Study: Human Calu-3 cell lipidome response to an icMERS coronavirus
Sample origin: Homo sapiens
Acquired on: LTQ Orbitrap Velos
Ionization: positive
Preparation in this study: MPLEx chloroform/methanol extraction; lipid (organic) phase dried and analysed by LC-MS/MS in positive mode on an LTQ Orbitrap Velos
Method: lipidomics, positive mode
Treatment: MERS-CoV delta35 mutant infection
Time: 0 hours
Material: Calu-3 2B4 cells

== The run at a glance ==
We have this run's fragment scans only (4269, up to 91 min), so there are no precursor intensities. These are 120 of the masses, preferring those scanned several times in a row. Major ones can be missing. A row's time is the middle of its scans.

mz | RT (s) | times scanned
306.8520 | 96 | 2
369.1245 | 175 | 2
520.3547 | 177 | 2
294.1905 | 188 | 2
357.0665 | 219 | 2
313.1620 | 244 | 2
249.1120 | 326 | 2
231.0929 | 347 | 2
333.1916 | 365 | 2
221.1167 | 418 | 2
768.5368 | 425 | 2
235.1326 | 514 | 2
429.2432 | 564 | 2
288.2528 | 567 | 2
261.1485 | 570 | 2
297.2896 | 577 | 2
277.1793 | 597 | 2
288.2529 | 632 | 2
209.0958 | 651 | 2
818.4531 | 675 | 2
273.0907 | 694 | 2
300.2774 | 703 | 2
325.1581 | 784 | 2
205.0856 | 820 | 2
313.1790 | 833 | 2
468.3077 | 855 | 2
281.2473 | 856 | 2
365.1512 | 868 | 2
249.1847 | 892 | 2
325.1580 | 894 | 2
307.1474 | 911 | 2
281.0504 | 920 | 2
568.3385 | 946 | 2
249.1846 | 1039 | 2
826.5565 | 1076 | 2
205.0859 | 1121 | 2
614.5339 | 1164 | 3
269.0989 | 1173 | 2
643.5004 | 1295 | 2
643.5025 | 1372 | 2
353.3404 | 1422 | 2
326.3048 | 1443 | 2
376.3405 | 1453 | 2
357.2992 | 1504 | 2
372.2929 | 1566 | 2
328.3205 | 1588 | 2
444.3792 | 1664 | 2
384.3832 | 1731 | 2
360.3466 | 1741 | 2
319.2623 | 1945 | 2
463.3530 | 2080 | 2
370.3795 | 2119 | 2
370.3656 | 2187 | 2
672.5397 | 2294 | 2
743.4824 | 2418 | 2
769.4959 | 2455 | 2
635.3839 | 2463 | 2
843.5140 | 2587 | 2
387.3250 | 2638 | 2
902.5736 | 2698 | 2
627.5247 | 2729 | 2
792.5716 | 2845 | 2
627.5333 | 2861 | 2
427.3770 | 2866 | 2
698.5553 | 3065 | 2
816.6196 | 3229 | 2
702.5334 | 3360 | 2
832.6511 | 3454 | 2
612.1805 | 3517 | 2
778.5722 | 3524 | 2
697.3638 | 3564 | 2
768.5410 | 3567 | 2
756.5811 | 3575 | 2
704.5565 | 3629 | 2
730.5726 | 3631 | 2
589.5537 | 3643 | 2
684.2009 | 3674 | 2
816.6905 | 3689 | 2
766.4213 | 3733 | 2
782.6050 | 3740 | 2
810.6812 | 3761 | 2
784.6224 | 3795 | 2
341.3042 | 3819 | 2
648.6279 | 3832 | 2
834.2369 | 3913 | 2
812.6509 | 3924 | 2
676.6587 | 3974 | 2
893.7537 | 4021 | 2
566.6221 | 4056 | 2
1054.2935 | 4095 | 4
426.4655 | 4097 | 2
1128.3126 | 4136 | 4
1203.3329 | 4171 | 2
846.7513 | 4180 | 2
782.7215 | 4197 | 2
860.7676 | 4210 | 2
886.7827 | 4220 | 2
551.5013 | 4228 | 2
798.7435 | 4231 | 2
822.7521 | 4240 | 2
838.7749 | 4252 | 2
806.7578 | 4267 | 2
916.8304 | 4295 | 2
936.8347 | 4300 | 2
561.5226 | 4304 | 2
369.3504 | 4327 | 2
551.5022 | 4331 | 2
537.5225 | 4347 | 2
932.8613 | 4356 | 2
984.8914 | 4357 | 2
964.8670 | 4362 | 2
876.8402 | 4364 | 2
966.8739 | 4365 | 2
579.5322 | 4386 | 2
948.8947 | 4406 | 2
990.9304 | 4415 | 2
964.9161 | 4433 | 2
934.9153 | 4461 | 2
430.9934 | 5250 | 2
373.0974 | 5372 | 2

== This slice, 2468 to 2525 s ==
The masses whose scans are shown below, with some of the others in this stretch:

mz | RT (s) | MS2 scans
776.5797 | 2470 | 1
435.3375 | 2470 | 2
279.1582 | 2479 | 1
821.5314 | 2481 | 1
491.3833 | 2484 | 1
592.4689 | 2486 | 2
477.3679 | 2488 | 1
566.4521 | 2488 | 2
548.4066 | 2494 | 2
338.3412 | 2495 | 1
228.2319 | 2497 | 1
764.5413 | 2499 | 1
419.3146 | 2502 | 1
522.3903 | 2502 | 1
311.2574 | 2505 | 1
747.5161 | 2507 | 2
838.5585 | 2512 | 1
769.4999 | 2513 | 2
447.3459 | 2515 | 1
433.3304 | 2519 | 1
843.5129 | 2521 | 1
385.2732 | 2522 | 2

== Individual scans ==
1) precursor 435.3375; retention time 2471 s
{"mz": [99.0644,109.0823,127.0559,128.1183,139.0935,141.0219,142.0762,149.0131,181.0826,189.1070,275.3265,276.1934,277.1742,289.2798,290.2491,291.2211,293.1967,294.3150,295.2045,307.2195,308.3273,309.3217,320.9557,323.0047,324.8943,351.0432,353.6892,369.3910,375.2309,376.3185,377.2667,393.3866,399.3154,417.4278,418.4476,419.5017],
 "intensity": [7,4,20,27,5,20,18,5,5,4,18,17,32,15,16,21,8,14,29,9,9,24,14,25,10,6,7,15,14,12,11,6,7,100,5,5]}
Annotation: Losses from the precursor: C6H10O4 to 289.2798. Low-mass fragments fit 128.1183 C6H14N3+.

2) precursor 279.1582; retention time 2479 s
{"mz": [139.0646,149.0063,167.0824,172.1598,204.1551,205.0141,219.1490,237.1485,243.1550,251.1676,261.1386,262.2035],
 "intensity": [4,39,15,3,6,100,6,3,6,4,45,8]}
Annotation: The ion is C16H23O4+. This scan alone may not settle the call. Much of the strong signal is not assigned to this ion.

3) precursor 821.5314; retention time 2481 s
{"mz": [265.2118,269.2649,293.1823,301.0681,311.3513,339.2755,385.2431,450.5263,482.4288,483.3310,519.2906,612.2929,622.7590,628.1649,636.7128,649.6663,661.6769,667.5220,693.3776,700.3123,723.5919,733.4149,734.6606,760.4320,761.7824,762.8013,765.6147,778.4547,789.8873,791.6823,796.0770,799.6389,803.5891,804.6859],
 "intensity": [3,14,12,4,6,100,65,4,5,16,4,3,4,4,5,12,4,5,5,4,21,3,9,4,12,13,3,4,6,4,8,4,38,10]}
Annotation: Ion formula probably C46H78O10P+. This scan alone may not settle the call. Much of the strong signal is not assigned to this ion.

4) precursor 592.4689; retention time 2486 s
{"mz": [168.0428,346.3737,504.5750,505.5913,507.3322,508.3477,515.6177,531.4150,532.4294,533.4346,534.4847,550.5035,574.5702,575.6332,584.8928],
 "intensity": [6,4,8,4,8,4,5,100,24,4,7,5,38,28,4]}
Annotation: The ion is C32H67NO6P+. Class: Glycerophospholipids. This scan alone may not settle the call.
Peak assignments:
531.4150 C30H60O5P+ (loss of C2H7NO)

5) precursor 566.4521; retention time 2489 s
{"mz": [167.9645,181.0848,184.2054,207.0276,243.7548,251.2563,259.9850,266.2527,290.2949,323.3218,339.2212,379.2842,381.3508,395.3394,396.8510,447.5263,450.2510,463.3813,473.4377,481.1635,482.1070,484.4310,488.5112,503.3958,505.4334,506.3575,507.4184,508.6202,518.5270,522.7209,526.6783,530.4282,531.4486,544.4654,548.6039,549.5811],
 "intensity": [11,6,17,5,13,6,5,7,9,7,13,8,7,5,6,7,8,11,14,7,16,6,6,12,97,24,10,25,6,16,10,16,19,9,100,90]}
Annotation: The ion is C30H65NO6P+. This scan alone may not settle the call.

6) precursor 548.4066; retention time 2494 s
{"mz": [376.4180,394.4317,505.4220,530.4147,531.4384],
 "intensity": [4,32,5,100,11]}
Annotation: Ion formula probably C29H59NO6P+. This scan alone may not settle the call. Much of the strong signal is not assigned to this ion.

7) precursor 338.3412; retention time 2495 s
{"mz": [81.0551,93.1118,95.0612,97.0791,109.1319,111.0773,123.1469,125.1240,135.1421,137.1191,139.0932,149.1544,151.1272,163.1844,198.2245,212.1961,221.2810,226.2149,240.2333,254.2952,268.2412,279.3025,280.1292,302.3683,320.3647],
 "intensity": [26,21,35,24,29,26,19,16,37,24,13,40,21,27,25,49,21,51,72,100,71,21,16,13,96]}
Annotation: Ion formula probably C22H44NO+.

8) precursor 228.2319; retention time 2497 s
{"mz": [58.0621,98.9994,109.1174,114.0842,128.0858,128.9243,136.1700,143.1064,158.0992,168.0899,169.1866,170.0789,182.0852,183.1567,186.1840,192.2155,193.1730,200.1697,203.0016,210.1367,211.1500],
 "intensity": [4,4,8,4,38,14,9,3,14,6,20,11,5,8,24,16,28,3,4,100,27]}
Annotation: The ion is C14H30NO+. This scan alone may not settle the call.

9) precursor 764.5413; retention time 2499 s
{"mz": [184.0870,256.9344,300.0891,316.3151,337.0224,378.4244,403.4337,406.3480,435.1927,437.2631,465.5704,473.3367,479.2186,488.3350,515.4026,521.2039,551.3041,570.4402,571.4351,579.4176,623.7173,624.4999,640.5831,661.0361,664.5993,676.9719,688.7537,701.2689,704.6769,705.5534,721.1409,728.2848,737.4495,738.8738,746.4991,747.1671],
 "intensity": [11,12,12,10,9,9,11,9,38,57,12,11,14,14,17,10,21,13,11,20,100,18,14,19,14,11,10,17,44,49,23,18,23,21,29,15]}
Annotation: Ion formula probably C40H79NO10P+.

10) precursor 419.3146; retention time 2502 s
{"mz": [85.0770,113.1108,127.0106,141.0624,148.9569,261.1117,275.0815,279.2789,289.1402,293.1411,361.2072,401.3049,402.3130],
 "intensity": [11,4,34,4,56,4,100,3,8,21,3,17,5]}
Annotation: Ion formula probably C26H43O4+. Much of the strong signal is not assigned to this ion.

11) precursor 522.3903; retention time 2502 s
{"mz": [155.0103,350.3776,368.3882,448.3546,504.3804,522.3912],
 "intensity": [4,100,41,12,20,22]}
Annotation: Tentatively the lipid LPE O-22:1 (C27H56NO6P, [M+H]+).
Peak assignments:
522.3912 C27H57NO6P+ precursor
504.3804 C27H55NO5P+ (loss of H2O)
448.3546 C24H51NO4P+ (loss of C3H6O2)
368.3882 C24H50NO+
350.3776 C24H48N+
155.0103 C3H8O5P+

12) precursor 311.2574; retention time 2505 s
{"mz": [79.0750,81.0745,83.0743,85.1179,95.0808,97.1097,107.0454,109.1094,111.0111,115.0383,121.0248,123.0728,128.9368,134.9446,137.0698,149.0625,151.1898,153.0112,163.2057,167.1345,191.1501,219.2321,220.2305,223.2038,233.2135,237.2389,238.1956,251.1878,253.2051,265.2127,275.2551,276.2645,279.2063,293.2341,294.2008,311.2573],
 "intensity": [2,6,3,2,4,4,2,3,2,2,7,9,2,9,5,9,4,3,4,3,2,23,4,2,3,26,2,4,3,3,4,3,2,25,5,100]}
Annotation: Ion formula probably C19H35O3+. This scan alone may not settle the call.

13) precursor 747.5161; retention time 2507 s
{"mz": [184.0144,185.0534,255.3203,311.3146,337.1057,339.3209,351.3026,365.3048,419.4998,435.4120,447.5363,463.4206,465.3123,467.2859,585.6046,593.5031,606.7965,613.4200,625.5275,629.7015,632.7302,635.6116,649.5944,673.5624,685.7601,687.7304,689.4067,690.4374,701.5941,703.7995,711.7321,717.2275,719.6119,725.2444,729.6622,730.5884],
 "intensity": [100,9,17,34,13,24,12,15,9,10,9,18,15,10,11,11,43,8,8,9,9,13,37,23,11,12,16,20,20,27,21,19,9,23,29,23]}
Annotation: Ion formula probably C40H76O10P+. Another ion of the same compound would help confirm this.

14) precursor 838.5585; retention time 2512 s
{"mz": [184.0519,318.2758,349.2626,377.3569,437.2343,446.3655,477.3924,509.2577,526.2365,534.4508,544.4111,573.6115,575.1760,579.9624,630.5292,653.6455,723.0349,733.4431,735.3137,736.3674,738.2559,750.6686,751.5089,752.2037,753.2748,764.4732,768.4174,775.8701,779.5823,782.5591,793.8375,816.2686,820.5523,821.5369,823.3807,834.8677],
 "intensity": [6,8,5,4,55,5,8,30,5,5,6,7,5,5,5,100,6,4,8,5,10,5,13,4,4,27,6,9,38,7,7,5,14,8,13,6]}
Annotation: Ion formula probably C46H81NO10P+. This scan alone may not settle the call. Much of the strong signal is not assigned to this ion.

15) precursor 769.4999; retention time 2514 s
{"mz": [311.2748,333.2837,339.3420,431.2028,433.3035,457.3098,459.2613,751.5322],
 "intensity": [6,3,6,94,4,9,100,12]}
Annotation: Ion formula probably C40H75NaO10P+. Another ion of the same compound would help confirm this.

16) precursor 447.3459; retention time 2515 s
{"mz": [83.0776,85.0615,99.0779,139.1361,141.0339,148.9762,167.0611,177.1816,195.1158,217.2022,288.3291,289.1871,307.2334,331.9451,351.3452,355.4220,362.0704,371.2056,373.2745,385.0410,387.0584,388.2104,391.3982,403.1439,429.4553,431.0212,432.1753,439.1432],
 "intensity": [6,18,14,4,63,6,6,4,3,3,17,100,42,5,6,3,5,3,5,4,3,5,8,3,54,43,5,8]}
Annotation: Ion formula probably C28H47O4+. Much of the strong signal is not assigned to this ion.

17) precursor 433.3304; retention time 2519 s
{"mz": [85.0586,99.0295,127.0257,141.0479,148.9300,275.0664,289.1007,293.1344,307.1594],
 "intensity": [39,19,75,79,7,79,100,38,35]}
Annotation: Ion formula probably C27H45O4+. This spectrum alone may not be enough to confirm it. Much of the strong signal is not assigned to this ion.

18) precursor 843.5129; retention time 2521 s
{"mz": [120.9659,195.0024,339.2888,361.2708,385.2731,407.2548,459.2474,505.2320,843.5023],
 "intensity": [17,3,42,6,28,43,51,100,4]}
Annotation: Ion formula probably C46H77NaO10P+.
Peak assignments:
459.2474 C21H41NaO7P+
385.2731 C25H37O3+
361.2708 C21H38NaO3+
339.2888 C21H39O3+

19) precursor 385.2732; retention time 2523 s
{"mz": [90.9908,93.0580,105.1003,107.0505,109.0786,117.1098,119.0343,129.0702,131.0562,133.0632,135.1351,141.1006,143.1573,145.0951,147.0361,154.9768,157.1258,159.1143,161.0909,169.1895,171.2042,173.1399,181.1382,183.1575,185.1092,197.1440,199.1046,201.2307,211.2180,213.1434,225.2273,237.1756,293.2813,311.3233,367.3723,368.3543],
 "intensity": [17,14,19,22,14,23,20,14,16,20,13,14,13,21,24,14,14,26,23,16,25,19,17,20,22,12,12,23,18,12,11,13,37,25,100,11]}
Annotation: The ion is C25H37O3+. This scan alone may not settle the call. Much of the strong signal is not assigned to this ion.

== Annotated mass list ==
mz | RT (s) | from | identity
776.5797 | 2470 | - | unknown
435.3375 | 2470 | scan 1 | unknown
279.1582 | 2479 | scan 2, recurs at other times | probably C16H23O4+ (the spectrum may be mixed) (perhaps background, or a peak's tail)
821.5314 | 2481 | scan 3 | tentatively C46H78O10P+ (the spectrum may be mixed)
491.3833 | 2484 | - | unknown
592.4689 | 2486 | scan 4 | probably C32H67NO6P+
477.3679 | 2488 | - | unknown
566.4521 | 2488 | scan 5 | probably C30H65NO6P+
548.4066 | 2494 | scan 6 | tentatively C29H59NO6P+ (the spectrum may be mixed)
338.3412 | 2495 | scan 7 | tentatively C22H44NO+
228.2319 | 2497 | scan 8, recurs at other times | probably C14H30NO+ (perhaps background, or a peak's tail)
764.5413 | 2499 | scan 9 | tentatively C40H79NO10P+
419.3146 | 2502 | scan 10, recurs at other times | tentatively C26H43O4+ (the spectrum may be mixed) (perhaps background, or a peak's tail)
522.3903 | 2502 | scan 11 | tentatively LPE O-22:1, C27H56NO6P [M+H]+
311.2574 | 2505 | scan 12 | tentatively C19H35O3+
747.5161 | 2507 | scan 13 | tentatively C40H76O10P+
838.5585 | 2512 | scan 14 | tentatively C46H81NO10P+ (the spectrum may be mixed)
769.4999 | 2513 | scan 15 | tentatively C40H75NaO10P+
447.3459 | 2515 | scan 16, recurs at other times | tentatively C28H47O4+ (the spectrum may be mixed) (perhaps background, or a peak's tail)
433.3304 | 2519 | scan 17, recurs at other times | tentatively C27H45O4+ (the spectrum may be mixed) (perhaps background, or a peak's tail)
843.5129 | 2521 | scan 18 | tentatively C46H77NaO10P+
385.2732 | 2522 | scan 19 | probably C25H37O3+ (the spectrum may be mixed)